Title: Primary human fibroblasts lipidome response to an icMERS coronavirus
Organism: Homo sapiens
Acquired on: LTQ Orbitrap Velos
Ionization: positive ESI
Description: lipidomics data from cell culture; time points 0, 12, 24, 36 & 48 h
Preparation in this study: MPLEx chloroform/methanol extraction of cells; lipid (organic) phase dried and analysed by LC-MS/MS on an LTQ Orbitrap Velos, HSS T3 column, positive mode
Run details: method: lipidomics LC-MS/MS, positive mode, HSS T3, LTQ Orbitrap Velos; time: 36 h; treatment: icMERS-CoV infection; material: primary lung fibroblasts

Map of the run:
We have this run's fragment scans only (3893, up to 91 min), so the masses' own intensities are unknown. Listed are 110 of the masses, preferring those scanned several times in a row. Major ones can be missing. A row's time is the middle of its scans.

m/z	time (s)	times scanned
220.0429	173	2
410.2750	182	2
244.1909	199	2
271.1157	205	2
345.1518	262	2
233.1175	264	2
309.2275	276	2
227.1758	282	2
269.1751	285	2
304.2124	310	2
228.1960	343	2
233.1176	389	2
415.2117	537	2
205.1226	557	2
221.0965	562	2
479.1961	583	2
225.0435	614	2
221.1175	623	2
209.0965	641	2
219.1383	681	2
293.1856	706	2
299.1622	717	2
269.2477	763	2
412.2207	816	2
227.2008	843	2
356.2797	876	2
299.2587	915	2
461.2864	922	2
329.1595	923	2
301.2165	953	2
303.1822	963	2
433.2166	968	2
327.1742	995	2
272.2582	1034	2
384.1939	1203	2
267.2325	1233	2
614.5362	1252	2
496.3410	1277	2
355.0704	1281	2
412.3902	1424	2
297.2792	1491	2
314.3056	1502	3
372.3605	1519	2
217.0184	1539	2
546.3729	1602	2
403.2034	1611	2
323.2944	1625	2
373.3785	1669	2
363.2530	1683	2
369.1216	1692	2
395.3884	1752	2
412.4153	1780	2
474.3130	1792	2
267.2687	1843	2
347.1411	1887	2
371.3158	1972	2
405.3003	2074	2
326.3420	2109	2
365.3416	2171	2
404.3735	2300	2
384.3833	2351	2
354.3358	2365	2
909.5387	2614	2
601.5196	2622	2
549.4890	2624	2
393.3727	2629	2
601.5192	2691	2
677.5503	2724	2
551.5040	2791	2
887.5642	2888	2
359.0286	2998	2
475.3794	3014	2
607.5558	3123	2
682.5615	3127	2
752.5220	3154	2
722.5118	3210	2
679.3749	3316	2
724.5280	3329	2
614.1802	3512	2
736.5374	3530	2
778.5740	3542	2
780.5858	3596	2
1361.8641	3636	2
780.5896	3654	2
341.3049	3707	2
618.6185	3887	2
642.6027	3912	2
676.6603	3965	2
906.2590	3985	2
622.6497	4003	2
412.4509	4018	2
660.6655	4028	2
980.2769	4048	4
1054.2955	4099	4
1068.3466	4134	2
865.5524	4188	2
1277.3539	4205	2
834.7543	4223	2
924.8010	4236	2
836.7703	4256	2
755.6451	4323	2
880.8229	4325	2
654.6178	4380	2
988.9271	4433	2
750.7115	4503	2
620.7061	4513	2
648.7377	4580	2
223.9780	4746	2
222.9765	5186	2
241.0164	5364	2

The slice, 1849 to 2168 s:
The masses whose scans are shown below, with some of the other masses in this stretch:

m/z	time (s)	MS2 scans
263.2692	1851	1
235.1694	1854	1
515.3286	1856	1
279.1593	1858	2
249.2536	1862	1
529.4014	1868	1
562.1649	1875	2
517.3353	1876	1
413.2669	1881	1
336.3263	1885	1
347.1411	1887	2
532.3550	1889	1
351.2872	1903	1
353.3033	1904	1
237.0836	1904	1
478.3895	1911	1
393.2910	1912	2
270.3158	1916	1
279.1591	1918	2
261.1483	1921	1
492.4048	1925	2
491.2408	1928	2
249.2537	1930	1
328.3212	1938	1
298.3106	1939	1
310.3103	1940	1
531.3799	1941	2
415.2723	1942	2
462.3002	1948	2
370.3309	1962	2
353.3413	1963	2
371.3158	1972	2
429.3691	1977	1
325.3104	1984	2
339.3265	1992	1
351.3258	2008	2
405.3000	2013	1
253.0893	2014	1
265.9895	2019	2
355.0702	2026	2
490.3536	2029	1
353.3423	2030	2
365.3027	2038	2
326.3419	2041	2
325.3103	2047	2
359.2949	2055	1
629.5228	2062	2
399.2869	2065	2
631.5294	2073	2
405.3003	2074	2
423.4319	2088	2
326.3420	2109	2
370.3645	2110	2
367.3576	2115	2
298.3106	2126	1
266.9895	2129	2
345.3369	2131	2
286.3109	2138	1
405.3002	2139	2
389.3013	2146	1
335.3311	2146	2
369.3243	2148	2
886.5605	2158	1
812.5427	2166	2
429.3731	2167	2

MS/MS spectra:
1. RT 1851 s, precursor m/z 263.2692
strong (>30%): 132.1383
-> Tentative composition C14H35N2O2+.
Annotated peaks:
  132.1383 C7H18NO+

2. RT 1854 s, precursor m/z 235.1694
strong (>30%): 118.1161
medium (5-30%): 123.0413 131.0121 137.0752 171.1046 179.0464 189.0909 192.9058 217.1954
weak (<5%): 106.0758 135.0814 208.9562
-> Ion formula C15H23O2+; adduct and structure open. This scan alone may not settle the call. Some main peaks are unassigned, so the spectrum may be mixed.

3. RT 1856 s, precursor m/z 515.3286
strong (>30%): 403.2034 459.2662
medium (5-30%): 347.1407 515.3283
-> Likely formula C31H47O4P ([M+H]+, ion C31H48O4P+).
Annotated peaks:
  515.3283 C31H48O4P+ (precursor)
  459.2662 C27H40O4P+
  403.2034 C23H32O4P+
  347.1407 C19H24O4P+

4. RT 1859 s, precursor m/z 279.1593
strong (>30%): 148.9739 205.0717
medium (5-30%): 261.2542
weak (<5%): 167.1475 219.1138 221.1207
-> Ion formula C16H23O4+; adduct and structure open. This scan alone may not settle the call. Some main peaks are unassigned, so the spectrum may be mixed.

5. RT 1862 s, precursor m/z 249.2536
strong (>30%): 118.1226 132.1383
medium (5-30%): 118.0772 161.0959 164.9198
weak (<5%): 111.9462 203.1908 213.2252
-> By mass alone: 132.1383 C7H18NO+, 118.1226 C6H16NO+.

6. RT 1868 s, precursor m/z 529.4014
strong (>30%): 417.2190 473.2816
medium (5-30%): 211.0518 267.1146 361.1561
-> Tentative composition C32H53N2O4+. Another ion of the same compound would help confirm this. Some main peaks are unassigned, so the spectrum may be mixed.

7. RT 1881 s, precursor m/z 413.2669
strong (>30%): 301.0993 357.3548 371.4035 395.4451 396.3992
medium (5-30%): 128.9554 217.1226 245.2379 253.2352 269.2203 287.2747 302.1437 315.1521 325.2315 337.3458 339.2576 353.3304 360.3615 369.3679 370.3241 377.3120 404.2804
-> Tentative composition C24H38NaO4+. This scan alone may not settle the call. Some main peaks are unassigned, so the spectrum may be mixed.

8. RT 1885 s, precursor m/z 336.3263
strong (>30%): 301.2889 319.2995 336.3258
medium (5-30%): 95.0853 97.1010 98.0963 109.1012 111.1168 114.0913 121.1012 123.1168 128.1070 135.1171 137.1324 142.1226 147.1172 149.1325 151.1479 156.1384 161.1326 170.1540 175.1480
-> Ion formula C22H42NO+; adduct and structure open.
Annotated peaks:
  336.3258 C22H42NO+ (precursor)
  319.2995 C22H39O+
  301.2889 C22H37+
  175.1480 C13H19+
  170.1540 C10H20NO+
  161.1326 C12H17+
  156.1384 C9H18NO+
  151.1479 C11H19+
  149.1325 C11H17+
  147.1172 C11H15+
  142.1226 C8H16NO+
  137.1324 C10H17+
  135.1171 C10H15+
  128.1070 C7H14NO+
  123.1168 C9H15+
  121.1012 C9H13+
  114.0913 C6H12NO+
  111.1168 C8H15+
  109.1012 C8H13+
  98.0963 C6H12N+
  97.1010 C7H13+
  95.0853 C7H11+

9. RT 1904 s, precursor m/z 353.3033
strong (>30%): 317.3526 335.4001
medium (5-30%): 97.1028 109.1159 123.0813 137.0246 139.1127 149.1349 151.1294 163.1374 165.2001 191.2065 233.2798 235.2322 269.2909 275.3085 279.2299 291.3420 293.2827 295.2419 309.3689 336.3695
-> Losses from the precursor: C2H4O2 to 293.2827. By mass alone: 123.0813 C8H11O+.

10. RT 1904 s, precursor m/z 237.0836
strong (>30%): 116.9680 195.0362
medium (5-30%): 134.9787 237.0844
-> Likely inorganic or metal-containing ion.

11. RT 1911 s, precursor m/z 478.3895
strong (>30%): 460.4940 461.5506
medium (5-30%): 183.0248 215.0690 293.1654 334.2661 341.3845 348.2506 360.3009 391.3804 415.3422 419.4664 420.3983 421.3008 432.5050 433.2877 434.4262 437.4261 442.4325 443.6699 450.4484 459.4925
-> Tentative composition C29H52NO4+. Some main peaks are unassigned, so the spectrum may be mixed.

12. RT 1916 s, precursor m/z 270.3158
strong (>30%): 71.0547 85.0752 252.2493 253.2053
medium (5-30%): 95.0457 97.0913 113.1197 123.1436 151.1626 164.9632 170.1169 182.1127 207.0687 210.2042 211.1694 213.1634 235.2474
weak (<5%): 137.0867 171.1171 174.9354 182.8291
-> Tentative composition C18H40N+. Some main peaks are unassigned, so the spectrum may be mixed.

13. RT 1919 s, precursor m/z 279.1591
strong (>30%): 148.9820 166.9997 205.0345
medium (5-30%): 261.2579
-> Tentative composition C16H23O4+. Some main peaks are unassigned, so the spectrum may be mixed.

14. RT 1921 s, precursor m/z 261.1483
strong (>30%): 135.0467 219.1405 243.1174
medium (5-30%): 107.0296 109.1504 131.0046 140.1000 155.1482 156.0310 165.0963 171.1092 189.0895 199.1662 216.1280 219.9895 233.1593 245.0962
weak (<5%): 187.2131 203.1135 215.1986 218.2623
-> Tentative composition C16H21O3+. This scan alone may not settle the call. Some main peaks are unassigned, so the spectrum may be mixed.

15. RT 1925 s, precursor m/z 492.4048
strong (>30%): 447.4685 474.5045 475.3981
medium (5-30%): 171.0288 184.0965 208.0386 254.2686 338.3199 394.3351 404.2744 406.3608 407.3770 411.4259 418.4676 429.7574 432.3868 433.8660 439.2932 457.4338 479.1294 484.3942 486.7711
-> Tentative composition C30H54NO4+. Some main peaks are unassigned, so the spectrum may be mixed.

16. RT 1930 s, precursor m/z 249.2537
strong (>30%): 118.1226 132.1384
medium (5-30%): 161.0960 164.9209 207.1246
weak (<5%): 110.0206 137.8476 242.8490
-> By mass alone: 132.1384 C7H18NO+, 118.1226 C6H16NO+.

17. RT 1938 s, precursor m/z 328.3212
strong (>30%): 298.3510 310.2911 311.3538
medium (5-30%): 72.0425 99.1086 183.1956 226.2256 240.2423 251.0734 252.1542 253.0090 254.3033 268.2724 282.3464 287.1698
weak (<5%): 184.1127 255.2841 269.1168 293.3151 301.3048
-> Tentative composition C20H42NO2+. Some main peaks are unassigned, so the spectrum may be mixed.

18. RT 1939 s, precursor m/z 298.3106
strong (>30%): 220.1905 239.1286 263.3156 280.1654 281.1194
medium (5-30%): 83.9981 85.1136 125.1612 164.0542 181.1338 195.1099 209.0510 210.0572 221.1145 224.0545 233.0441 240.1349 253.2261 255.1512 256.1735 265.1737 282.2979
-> Tentative composition C19H40NO+. Some main peaks are unassigned, so the spectrum may be mixed.

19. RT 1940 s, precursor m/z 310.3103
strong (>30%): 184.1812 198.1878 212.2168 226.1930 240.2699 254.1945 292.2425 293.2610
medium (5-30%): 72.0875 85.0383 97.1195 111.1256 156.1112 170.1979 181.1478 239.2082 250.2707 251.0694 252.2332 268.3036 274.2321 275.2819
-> Tentative composition C20H40NO+. Some main peaks are unassigned, so the spectrum may be mixed.

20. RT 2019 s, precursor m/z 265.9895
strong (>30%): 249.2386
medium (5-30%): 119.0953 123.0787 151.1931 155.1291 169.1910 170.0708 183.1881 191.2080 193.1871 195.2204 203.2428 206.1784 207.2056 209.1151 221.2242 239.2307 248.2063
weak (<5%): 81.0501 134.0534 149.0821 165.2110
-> Likely inorganic or metal-containing ion. This scan alone may not settle the call.

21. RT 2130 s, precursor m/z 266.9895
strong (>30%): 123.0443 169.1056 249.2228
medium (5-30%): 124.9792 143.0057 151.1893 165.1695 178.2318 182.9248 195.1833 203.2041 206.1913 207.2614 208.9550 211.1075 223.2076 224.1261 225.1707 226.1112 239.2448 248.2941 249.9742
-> Likely inorganic or metal-containing ion. This scan alone may not settle the call.

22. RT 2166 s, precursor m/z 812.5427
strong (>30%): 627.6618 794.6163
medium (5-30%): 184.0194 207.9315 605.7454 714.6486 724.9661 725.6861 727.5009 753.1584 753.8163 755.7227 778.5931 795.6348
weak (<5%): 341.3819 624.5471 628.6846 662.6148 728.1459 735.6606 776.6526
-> Tentative composition C44H79NO10P+. Some main peaks are unassigned, so the spectrum may be mixed.

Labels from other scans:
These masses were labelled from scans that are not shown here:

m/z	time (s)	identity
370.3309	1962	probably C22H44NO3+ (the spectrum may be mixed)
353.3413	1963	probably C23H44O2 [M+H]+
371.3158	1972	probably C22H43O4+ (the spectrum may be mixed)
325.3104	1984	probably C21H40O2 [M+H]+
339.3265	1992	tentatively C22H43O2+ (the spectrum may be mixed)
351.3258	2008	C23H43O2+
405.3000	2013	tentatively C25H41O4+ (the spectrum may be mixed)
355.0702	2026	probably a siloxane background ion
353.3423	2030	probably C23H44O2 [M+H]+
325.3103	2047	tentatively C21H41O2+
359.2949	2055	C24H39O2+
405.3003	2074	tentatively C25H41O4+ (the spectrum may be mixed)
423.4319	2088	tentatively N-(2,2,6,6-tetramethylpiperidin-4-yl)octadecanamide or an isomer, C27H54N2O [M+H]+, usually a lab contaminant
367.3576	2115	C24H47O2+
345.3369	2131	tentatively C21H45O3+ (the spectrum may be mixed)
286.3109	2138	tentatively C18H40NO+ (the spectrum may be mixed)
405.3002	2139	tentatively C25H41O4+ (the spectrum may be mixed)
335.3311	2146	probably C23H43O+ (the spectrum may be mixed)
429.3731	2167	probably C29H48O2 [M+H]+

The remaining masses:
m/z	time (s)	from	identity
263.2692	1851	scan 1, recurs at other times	tentatively C14H35N2O2+ (perhaps background, or a peak's tail)
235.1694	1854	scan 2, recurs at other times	probably C15H23O2+ (the spectrum may be mixed) (perhaps background, or a peak's tail)
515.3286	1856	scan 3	probably C31H47O4P [M+H]+
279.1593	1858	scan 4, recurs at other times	probably C16H23O4+ (the spectrum may be mixed) (perhaps background, or a peak's tail)
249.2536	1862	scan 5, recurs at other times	unknown (perhaps background, or a peak's tail)
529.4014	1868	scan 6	tentatively C32H53N2O4+ (the spectrum may be mixed)
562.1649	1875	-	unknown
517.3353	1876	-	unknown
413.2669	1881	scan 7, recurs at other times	tentatively C24H38NaO4+ (the spectrum may be mixed) (perhaps background, or a peak's tail)
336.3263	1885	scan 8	C22H42NO+
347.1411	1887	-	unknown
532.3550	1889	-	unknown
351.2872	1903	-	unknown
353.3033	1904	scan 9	unknown
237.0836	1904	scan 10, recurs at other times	probably an inorganic or metal-containing ion (perhaps background, or a peak's tail)
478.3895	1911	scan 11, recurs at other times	tentatively C29H52NO4+ (the spectrum may be mixed) (perhaps background, or a peak's tail)
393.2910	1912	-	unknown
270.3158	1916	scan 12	tentatively C18H40N+ (the spectrum may be mixed)
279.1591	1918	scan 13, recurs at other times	tentatively C16H23O4+ (the spectrum may be mixed) (perhaps background, or a peak's tail)
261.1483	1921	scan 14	tentatively C16H21O3+ (the spectrum may be mixed)
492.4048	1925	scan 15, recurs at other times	tentatively C30H54NO4+ (the spectrum may be mixed) (perhaps background, or a peak's tail)
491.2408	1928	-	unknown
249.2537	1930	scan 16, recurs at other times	unknown (perhaps background, or a peak's tail)
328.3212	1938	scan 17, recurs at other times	tentatively C20H42NO2+ (the spectrum may be mixed) (perhaps background, or a peak's tail)
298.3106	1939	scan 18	tentatively C19H40NO+ (the spectrum may be mixed)
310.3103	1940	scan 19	tentatively C20H40NO+ (the spectrum may be mixed)
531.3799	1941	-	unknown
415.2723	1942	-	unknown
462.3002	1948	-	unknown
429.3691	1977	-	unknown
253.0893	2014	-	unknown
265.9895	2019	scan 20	probably an inorganic or metal-containing ion
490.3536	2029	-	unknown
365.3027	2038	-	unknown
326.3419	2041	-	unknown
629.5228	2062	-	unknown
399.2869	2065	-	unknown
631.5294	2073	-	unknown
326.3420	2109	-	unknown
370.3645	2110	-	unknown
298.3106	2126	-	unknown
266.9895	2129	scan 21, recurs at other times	probably an inorganic or metal-containing ion (perhaps background, or a peak's tail)
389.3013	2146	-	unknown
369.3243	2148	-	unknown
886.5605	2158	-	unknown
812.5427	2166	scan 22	tentatively C44H79NO10P+ (the spectrum may be mixed)